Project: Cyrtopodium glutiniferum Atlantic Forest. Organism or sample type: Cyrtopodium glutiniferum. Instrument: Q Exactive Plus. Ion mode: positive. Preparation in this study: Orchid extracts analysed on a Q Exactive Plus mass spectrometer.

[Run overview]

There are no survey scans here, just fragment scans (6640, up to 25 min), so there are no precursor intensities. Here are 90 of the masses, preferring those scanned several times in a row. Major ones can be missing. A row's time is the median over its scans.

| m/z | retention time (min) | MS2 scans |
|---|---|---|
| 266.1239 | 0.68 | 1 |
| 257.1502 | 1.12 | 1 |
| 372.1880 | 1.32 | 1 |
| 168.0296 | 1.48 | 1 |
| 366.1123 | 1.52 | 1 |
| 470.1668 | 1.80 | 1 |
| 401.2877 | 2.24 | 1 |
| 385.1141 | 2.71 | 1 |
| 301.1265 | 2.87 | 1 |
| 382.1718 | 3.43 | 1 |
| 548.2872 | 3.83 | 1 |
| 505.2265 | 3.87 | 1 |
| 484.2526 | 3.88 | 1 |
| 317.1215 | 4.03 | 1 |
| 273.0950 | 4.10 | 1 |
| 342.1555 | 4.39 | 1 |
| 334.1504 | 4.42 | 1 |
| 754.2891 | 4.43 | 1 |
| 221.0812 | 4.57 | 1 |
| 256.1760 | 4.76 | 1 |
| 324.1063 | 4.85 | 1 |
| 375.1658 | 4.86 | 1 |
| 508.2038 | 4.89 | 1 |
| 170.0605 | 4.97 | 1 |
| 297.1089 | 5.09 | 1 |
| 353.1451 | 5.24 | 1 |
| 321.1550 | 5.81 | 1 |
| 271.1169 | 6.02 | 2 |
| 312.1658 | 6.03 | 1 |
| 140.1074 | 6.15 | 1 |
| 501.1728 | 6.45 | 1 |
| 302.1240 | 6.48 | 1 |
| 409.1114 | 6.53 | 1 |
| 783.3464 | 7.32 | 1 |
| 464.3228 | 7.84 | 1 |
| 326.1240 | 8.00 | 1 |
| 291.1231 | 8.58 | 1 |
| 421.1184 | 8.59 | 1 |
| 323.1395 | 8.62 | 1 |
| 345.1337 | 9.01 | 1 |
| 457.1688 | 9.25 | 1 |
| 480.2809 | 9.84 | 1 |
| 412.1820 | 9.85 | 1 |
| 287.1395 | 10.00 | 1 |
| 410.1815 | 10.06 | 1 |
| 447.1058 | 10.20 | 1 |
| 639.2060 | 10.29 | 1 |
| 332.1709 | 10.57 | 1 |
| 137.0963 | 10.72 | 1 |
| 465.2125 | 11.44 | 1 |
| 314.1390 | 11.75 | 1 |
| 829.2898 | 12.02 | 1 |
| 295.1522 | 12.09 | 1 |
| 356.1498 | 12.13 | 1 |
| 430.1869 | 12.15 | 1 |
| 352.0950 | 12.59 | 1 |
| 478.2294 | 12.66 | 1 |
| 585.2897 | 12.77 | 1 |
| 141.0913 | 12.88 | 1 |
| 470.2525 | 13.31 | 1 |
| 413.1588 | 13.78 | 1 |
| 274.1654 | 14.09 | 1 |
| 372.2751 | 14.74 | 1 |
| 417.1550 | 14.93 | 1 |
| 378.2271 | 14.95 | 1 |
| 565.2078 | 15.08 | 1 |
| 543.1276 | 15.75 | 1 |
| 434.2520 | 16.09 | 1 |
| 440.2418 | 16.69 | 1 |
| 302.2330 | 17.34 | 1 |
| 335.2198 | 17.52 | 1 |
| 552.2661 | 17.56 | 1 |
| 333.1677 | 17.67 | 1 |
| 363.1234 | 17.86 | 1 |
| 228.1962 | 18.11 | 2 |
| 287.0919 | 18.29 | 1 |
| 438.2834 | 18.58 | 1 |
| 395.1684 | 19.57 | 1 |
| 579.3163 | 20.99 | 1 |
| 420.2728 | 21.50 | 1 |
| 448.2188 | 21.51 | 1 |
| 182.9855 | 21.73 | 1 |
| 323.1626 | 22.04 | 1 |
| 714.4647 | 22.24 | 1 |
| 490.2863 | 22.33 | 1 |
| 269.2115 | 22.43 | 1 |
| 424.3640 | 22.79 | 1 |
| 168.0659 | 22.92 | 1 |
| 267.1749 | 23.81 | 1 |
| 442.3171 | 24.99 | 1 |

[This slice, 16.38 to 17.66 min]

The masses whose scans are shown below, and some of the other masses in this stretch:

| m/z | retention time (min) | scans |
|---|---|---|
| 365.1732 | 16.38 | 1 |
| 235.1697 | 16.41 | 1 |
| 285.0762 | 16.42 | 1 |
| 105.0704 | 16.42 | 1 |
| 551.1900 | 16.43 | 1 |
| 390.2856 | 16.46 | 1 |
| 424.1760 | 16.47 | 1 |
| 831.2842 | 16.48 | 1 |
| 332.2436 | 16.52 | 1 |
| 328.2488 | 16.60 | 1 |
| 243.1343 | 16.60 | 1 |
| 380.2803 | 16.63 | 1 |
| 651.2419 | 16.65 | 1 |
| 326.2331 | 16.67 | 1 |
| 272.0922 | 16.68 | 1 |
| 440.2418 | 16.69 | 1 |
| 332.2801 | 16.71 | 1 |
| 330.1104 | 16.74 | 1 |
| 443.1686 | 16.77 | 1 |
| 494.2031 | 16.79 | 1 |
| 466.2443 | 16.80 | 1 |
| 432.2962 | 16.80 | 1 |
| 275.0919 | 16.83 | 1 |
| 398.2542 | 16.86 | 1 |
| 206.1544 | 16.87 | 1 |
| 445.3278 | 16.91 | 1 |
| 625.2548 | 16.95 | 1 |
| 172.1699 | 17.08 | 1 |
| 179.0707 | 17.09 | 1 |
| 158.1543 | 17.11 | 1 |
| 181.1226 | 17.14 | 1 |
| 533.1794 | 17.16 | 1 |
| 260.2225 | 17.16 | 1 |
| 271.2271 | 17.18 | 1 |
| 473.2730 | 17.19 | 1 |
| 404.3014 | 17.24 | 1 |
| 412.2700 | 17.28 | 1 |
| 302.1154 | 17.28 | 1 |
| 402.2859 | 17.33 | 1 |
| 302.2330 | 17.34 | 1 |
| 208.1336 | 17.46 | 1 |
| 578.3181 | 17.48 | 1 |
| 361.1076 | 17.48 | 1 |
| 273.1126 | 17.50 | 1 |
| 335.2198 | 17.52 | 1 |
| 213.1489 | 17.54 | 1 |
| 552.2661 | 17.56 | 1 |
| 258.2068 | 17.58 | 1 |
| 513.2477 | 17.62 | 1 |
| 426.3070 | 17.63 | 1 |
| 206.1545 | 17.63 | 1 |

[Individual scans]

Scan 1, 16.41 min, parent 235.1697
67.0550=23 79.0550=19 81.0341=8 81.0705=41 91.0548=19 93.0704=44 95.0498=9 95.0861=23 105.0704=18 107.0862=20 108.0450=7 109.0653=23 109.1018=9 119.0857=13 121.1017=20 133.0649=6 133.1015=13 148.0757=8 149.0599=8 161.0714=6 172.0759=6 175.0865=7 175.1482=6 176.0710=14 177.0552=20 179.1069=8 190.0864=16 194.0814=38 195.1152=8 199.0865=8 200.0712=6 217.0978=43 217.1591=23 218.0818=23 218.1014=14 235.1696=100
Composition C15H23O2+; not identified further. (p = 1.00).
Peak formulas, by exact mass: 67.0550 C5H7+; 79.0550 C6H7+; 81.0341 C5H5O+; 81.0705 C6H9+; 91.0548 C7H7+; 93.0704 C7H9+; 95.0498 C6H7O+; 95.0861 C7H11+; 105.0704 C8H9+; 107.0862 C8H11+; 109.0653 C7H9O+; 109.1018 C8H13+; 119.0857 C9H11+; 121.1017 C9H13+; 133.0649 C9H9O+; 133.1015 C10H13+; 149.0599 C9H9O2+ loss of C6H14; 175.1482 C13H19+ loss of C2H4O2; 179.1069 C11H15O2+ loss of C4H8; 217.1591 C15H21O+ loss of H2O; 235.1696 precursor

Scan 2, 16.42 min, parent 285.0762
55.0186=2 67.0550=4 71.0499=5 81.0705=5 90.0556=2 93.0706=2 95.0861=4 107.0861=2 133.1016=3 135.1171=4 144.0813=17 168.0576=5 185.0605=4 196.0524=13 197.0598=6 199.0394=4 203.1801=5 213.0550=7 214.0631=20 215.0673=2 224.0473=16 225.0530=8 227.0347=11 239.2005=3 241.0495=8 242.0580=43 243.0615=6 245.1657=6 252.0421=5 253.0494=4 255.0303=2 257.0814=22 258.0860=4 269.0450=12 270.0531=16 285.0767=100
Ion C16H13O5+, likely [M+H]+ of C16H12O5; structure open. (p = 0.95).
Peak formulas, by exact mass: 55.0186 C3H3O+; 67.0550 C5H7+; 71.0499 C4H7O+; 168.0576 C12H8O+•; 185.0605 C12H9O2+; 196.0524 C13H8O2+•; 197.0598 C13H9O2+ loss of C3H4O3; 199.0394 C12H7O3+ loss of C4H6O2; 213.0550 C13H9O3+ loss of C3H4O2; 214.0631 C13H10O3+•; 224.0473 C14H8O3+•; 227.0347 C13H7O4+ loss of C3H6O; 242.0580 C14H10O4+•; 252.0421 C15H8O4+•; 257.0814 C15H13O4+ loss of CO; 269.0450 C15H9O5+ loss of CH4; 270.0531 C15H10O5+•; 285.0767 precursor

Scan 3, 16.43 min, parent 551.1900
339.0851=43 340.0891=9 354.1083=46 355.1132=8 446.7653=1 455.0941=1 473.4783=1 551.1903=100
Ion C28H32NaO10+, likely [M+Na]+ of C28H32O10; structure open. (p = 0.99).
Peak formulas, by exact mass: 339.0851 C17H16NaO6+; 354.1083 C18H19NaO6+•; 551.1903 precursor
Candidates for C28H32O10 [M+Na]+, with the chance of each: COc1cc(C(O)C(CO)Oc2c(OC)cc(C=Cc3cc(OC)c(O)c(OC)c3)cc2OC)ccc1O (in silico) 0.14; COc1ccc2c(c1)C(CO)C(c1cc(OC)c(OC(CO)C(O)c3ccc(O)c(OC)c3)c(OC)c1)O2 0.09; something else 0.77

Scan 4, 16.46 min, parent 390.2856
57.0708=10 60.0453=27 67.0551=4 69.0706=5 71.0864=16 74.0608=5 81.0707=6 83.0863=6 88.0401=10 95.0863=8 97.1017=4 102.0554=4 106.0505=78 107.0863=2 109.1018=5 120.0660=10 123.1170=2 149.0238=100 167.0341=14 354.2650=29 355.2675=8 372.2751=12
Ion C20H40NO6+, likely [M+H]+ of C20H39NO6; structure open. (p = 0.95).
Peak formulas, by exact mass: 57.0708 C4H9+; 60.0453 C2H6NO+; 69.0706 C5H9+; 71.0864 C5H11+; 74.0608 C3H8NO+; 81.0707 C6H9+; 83.0863 C6H11+; 88.0401 C3H6NO2+; 95.0863 C7H11+; 97.1017 C7H13+; 102.0554 C4H8NO2+; 106.0505 C3H8NO3+; 109.1018 C8H13+; 120.0660 C4H10NO3+; 149.0238 C8H5O3+; 167.0341 C8H7O4+; 354.2650 C20H36NO4+ loss of 2 H2O

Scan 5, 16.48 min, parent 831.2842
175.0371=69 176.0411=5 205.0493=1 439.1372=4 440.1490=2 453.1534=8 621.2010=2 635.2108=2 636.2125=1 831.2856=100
Ion C42H48NaO16+, likely [M+Na]+ of C42H48O16; structure open. (p = 0.83).
Peak formulas, by exact mass: 175.0371 C8H8NaO3+; 453.1534 C23H26NaO8+; 831.2856 precursor
Candidates for C42H48O16 [M+Na]+, with the chance of each: COc1cc(C(=O)C(CO)Oc2c(OC)cc(C3OCC4C(c5cc(OC)c(OC(CO)C(O)c6ccc(O)c(OC)c6)c(OC)c5)OCC34)cc2OC)ccc1O (in silico) 0.07; COc1cc(C(=O)C(CO)Oc2ccc(C(O)C(CO)Oc3c(OC)cc(C4OCC5C(c6cc(OC)c(O)c(OC)c6)OCC45)cc3OC)cc2OC)ccc1O (in silico) 0.03; COc1cc(C(=O)C(CO)Oc2c(OC)cc(C3OCC4C(c5cc(OC)c(OC(CO)C(O)c6cccc(O)c6OC)c(OC)c5)OCC34)cc2OC)ccc1O (in silico) 0.03; something else 0.87

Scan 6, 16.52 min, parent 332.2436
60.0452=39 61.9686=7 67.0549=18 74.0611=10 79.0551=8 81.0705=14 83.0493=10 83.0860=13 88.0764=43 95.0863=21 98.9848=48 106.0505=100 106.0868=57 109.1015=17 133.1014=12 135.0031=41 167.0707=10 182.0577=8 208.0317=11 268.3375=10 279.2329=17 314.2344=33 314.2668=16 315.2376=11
Ion C17H34NO5+, likely [M+H]+ of C17H33NO5; structure open. (p = 0.95).
Peak formulas, by exact mass: 60.0452 C2H6NO+; 67.0549 C5H7+; 74.0611 C3H8NO+; 79.0551 C6H7+; 81.0705 C6H9+; 83.0493 C5H7O+; 83.0860 C6H11+; 88.0764 C4H10NO+; 95.0863 C7H11+; 106.0505 C3H8NO3+; 106.0868 C4H12NO2+; 109.1015 C8H13+; 133.1014 C10H13+; 167.0707 C9H11O3+; 314.2344 C17H32NO4+ loss of H2O

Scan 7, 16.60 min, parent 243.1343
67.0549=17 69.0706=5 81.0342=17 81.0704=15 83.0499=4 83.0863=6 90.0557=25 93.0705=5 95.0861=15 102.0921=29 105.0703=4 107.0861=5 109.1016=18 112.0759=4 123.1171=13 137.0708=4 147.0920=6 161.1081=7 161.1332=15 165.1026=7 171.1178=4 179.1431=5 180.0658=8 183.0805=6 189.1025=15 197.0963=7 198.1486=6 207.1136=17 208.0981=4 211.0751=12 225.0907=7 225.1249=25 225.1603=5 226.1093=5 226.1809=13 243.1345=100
Tentative composition C11H19N2O4+. (p = 0.65).
Peak formulas, by exact mass: 67.0549 C5H7+; 69.0706 C5H9+; 81.0342 C5H5O+; 81.0704 C6H9+; 83.0499 C5H7O+; 83.0863 C6H11+; 90.0557 C3H8NO2+; 93.0705 C7H9+; 95.0861 C7H11+; 102.0921 C5H12NO+; 105.0703 C8H9+; 107.0861 C8H11+; 109.1016 C8H13+; 112.0759 C6H10NO+; 123.1171 C9H15+; 137.0708 C7H9N2O+; 147.0920 C9H11N2+; 161.1081 C10H13N2+; 165.1026 C9H13N2O+ loss of C2H6O3; 180.0658 C9H10NO3+; 189.1025 C11H13N2O+ loss of 3 H2O; 207.1136 C11H15N2O2+ loss of 2 H2O; 208.0981 C11H14NO3+ loss of H2O + NH3; 225.1249 C11H17N2O3+ loss of H2O; 226.1093 C11H16NO4+ loss of NH3; 243.1345 precursor

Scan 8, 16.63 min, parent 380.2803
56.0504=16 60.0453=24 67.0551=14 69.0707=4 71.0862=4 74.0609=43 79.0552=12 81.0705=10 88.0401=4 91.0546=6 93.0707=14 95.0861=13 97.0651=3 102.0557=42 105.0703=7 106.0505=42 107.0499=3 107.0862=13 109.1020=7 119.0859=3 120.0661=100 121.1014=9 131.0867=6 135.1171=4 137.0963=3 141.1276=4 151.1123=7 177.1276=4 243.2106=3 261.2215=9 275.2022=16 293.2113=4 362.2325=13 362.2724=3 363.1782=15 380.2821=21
Tentative: FA 18:3 amide of threonine (C22H37NO4, [M+H]+). (N-acyl amide).
Peak formulas, by exact mass: 56.0504 C3H6N+; 67.0551 C5H7+; 69.0707 C5H9+; 71.0862 C5H11+; 74.0609 C3H8NO+; 79.0552 C6H7+; 81.0705 C6H9+; 91.0546 C7H7+; 93.0707 C7H9+; 95.0861 C7H11+; 97.0651 C6H9O+; 102.0557 C4H8NO2+; 105.0703 C8H9+; 107.0862 C8H11+; 109.1020 C8H13+; 119.0859 C9H11+; 120.0661 C4H10NO3+; 121.1014 C9H13+; 131.0867 C10H11+; 135.1171 C10H15+; 137.0963 C9H13O+; 380.2821 precursor

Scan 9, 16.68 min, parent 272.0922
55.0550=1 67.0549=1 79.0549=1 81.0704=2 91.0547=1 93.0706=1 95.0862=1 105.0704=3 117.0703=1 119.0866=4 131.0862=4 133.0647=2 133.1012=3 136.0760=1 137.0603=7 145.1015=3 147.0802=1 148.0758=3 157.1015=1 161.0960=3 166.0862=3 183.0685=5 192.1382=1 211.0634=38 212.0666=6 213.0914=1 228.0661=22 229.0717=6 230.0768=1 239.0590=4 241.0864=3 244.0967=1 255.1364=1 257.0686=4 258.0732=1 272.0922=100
Ion C15H14NO4+, likely [M+H]+ of C15H13NO4; structure open. (p = 0.99).
Peak formulas, by exact mass: 81.0704 C6H9+; 105.0704 C8H9+; 119.0866 C9H11+; 131.0862 C10H11+; 133.0647 C9H9O+; 137.0603 C8H9O2+; 148.0758 C9H10NO+; 183.0685 C12H9NO+•; 211.0634 C13H9NO2+•; 228.0661 C13H10NO3+ loss of C2H4O; 239.0590 C14H9NO3+•; 257.0686 C14H11NO4+•; 272.0922 precursor

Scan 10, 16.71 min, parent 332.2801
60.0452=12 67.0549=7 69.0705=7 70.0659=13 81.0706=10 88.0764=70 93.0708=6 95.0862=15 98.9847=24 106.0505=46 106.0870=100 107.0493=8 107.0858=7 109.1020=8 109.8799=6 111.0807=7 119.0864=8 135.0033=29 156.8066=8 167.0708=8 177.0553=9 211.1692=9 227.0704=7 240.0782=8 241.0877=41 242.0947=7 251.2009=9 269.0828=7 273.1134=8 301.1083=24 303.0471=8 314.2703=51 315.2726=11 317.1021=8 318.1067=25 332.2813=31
Composition C18H38NO4+; not identified further. (p = 0.94).
Peak formulas, by exact mass: 60.0452 C2H6NO+; 67.0549 C5H7+; 69.0705 C5H9+; 70.0659 C4H8N+; 81.0706 C6H9+; 88.0764 C4H10NO+; 93.0708 C7H9+; 95.0862 C7H11+; 106.0505 C3H8NO3+; 106.0870 C4H12NO2+; 107.0493 C7H7O+; 107.0858 C8H11+; 109.1020 C8H13+; 111.0807 C7H11O+; 119.0864 C9H11+; 251.2009 C16H27O2+; 314.2703 C18H36NO3+ loss of H2O; 332.2813 precursor

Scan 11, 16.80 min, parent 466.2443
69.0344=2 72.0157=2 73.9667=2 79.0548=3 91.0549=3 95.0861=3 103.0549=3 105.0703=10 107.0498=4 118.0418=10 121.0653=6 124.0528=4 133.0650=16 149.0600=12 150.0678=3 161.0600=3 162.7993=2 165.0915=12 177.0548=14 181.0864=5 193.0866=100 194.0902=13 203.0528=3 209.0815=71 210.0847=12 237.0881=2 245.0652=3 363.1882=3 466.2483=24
Tentative composition C24H36NO8+. (p = 0.60).
Peak formulas, by exact mass: 105.0703 C8H9+; 121.0653 C8H9O+; 133.0650 C9H9O+; 149.0600 C9H9O2+; 165.0915 C10H13O2+; 177.0548 C10H9O3+; 181.0864 C10H13O3+; 193.0866 C11H13O3+; 209.0815 C11H13O4+; 466.2483 precursor

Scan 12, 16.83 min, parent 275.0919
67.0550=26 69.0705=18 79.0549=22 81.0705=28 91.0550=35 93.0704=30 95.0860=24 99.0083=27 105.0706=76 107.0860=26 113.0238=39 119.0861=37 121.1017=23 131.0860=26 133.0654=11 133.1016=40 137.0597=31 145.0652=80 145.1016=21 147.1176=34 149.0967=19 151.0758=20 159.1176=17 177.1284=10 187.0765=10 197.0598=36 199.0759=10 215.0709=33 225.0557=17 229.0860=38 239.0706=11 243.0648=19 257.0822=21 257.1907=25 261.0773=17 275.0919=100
Composition C15H15O5+; not identified further. (p = 0.99).
Peak formulas, by exact mass: 67.0550 C5H7+; 69.0705 C5H9+; 79.0549 C6H7+; 81.0705 C6H9+; 91.0550 C7H7+; 93.0704 C7H9+; 95.0860 C7H11+; 99.0083 C4H3O3+; 105.0706 C8H9+; 107.0860 C8H11+; 113.0238 C5H5O3+; 119.0861 C9H11+; 131.0860 C10H11+; 133.0654 C9H9O+; 137.0597 C8H9O2+; 145.0652 C10H9O+; 145.1016 C11H13+; 151.0758 C9H11O2+; 159.1176 C12H15+; 187.0765 C12H11O2+ loss of C3H4O3; 197.0598 C13H9O2+ loss of C2H6O3; 199.0759 C13H11O2+ loss of C2H4O3; 215.0709 C13H11O3+ loss of C2H4O2; 225.0557 C14H9O3+; 239.0706 C15H11O3+ loss of 2 H2O; 257.0822 C15H13O4+ loss of H2O; 261.0773 C14H13O5+ loss of CH2; 275.0919 precursor

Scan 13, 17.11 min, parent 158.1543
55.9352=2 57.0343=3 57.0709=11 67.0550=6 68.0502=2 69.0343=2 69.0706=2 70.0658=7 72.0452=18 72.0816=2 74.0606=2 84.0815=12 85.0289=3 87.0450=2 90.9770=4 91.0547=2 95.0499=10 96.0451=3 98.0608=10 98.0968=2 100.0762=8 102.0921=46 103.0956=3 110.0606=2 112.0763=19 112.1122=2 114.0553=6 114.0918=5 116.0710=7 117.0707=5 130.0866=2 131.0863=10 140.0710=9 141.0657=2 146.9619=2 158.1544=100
Composition C9H20NO+; not identified further. (p = 0.97).
Peak formulas, by exact mass: 57.0343 C3H5O+; 57.0709 C4H9+; 67.0550 C5H7+; 69.0706 C5H9+ loss of C4H11NO; 70.0658 C4H8N+ loss of C5H12O; 72.0452 C3H6NO+ loss of C6H14; 72.0816 C4H10N+ loss of C5H10O; 84.0815 C5H10N+ loss of C4H10O; 98.0968 C6H12N+ loss of C3H8O; 100.0762 C5H10NO+ loss of C4H10; 102.0921 C5H12NO+ loss of C4H8; 112.1122 C7H14N+ loss of C2H6O; 114.0918 C6H12NO+ loss of C3H8; 158.1544 precursor

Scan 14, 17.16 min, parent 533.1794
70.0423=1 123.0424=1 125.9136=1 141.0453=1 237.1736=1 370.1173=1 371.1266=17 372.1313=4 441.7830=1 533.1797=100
Ion C28H30NaO9+, likely [M+Na]+ of C28H30O9; structure open. This ion alone may not settle the call. (p = 0.92).
Peak formulas, by exact mass: 123.0424 C5H8NaO2+; 371.1266 C22H20NaO4+; 533.1797 precursor

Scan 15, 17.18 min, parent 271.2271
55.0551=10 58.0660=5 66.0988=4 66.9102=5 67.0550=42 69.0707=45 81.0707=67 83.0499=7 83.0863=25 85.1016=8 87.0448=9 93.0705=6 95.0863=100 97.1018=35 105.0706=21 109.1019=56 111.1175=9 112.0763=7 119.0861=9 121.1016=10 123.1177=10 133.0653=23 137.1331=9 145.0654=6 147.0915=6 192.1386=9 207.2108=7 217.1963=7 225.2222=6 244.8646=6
Composition C16H31O3+; not identified further. (p = 0.99).
Peak formulas, by exact mass: 55.0551 C4H7+; 67.0550 C5H7+; 69.0707 C5H9+; 81.0707 C6H9+; 83.0499 C5H7O+; 83.0863 C6H11+; 85.1016 C6H13+; 87.0448 C4H7O2+; 93.0705 C7H9+; 95.0863 C7H11+; 97.1018 C7H13+; 105.0706 C8H9+; 109.1019 C8H13+; 111.1175 C8H15+; 119.0861 C9H11+; 121.1016 C9H13+; 123.1177 C9H15+; 137.1331 C10H17+; 207.2108 C15H27+ loss of CH2O2 + H2O; 217.1963 C16H25+ loss of 3 H2O; 225.2222 C15H29O+ loss of CH2O2

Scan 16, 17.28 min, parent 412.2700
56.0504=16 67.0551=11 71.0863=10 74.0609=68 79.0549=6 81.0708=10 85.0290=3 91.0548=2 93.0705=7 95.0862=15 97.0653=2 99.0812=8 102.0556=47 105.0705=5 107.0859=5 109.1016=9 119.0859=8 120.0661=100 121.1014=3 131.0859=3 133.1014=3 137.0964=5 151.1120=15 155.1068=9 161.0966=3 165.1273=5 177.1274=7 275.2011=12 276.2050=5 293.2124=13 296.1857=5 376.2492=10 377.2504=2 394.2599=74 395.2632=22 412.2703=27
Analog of FA 18:3 amide of threonine; mass difference +31.9898, +O2. 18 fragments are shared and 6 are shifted. That gives C22H37NO6 ([M+H]+). The link is tentative.
Peak formulas, by exact mass: 56.0504 C3H6N+; 67.0551 C5H7+; 74.0609 C3H8NO+; 79.0549 C6H7+; 81.0708 C6H9+; 91.0548 C7H7+; 93.0705 C7H9+; 95.0862 C7H11+; 102.0556 C4H8NO2+; 105.0705 C8H9+; 107.0859 C8H11+; 109.1016 C8H13+; 119.0859 C9H11+; 120.0661 C4H10NO3+; 121.1014 C9H13+; 131.0859 C10H11+; 133.1014 C10H13+; 155.1068 C9H15O2+; 275.2011 C18H27O2+; 293.2124 C18H29O3+; 394.2599 C22H36NO5+ loss of H2O; 412.2703 precursor

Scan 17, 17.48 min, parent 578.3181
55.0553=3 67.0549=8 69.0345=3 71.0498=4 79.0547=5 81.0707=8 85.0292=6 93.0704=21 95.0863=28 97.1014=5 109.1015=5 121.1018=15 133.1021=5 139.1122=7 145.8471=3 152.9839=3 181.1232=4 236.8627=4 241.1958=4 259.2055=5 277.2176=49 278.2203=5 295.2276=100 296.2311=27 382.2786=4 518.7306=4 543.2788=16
Ion C27H48NO12+, likely [M+NH4]+ of C27H44O12; structure open. (p = 0.93).
Peak formulas, by exact mass: 67.0549 C5H7+; 71.0498 C4H7O+; 79.0547 C6H7+; 81.0707 C6H9+; 85.0292 C4H5O2+; 93.0704 C7H9+; 95.0863 C7H11+; 97.1014 C7H13+; 109.1015 C8H13+; 121.1018 C9H13+; 133.1021 C10H13+; 139.1122 C9H15O+; 181.1232 C11H17O2+; 277.2176 C18H29O2+; 295.2276 C18H31O3+

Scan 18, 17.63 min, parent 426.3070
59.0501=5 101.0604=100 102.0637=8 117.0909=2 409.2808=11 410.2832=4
Ion C20H44NO8+, likely [M+NH4]+ of C20H40O8; structure open. (p = 0.92). Class: Carboxylic acids and derivatives.
Peak formulas, by exact mass: 59.0501 C3H7O+; 101.0604 C5H9O2+; 409.2808 C20H41O8+ loss of NH3
Candidates for C20H40O8 [M+NH4]+, with the chance of each: CC(=O)OCC(C)OCC(C)OCC(C)OCC(C)OCC(C)OCC(C)O (in silico) 0.11; CC(=O)OC(C)COC(C)COC(C)COC(C)COC(C)COC(C)CO (in silico) 0.03; something else 0.86

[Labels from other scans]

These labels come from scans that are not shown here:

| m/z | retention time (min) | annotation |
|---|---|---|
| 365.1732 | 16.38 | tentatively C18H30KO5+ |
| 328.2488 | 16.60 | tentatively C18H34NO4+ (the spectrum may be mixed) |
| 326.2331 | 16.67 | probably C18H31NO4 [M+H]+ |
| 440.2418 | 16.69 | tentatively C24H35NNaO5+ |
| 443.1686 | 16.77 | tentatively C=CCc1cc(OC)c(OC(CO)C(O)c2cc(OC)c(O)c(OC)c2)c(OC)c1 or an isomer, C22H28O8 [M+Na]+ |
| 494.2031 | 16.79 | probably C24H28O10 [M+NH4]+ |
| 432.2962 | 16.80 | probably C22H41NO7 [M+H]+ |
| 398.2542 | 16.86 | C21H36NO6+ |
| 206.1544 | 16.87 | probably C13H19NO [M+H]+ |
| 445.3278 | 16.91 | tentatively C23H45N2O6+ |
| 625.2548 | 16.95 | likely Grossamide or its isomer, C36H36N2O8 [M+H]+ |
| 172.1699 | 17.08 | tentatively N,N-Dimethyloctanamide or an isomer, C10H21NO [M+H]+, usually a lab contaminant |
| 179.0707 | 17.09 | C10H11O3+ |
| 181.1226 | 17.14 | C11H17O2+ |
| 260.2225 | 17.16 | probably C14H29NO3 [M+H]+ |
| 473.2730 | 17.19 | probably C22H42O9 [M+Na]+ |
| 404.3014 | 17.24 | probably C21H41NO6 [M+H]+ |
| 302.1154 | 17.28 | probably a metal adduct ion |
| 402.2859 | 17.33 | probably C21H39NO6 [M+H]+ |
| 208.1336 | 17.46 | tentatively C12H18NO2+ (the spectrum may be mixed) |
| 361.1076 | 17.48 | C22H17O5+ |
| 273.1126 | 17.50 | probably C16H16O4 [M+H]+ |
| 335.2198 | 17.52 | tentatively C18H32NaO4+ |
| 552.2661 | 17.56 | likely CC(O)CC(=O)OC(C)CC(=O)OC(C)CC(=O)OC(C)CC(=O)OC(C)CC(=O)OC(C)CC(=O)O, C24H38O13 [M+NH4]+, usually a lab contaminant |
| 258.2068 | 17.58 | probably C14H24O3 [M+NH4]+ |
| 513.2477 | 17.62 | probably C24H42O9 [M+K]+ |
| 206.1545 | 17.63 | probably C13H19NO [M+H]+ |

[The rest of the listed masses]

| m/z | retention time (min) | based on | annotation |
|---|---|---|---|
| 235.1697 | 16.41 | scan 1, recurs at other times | C15H23O2+ (perhaps background, or a peak's tail) |
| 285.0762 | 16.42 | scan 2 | probably C16H12O5 [M+H]+ |
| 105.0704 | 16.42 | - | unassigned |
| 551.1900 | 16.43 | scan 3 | probably C28H32O10 [M+Na]+ |
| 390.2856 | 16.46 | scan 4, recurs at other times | probably C20H39NO6 [M+H]+ (perhaps background, or a peak's tail) |
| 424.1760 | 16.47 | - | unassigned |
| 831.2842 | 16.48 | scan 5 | probably C42H48O16 [M+Na]+ |
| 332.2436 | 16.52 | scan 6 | probably C17H33NO5 [M+H]+ |
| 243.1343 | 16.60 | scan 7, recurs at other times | tentatively C11H19N2O4+ (perhaps background, or a peak's tail) |
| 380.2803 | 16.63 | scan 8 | tentatively FA 18:3 amide of threonine or an isomer, C22H37NO4 [M+H]+ |
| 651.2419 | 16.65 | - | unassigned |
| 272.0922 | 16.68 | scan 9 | probably C15H13NO4 [M+H]+ |
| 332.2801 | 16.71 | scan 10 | C18H38NO4+ |
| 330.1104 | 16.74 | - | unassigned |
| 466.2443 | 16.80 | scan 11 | tentatively C24H36NO8+ |
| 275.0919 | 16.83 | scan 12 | C15H15O5+ |
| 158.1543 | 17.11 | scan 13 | C9H20NO+ |
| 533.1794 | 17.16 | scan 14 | probably C28H30O9 [M+Na]+ |
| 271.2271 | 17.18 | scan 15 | C16H31O3+ |
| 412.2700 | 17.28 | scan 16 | probably C22H37NO6 [M+H]+ |
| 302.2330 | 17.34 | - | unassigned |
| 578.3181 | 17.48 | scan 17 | probably C27H44O12 [M+NH4]+ |
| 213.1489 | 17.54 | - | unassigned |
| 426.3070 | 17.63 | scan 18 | probably C20H40O8 [M+NH4]+ |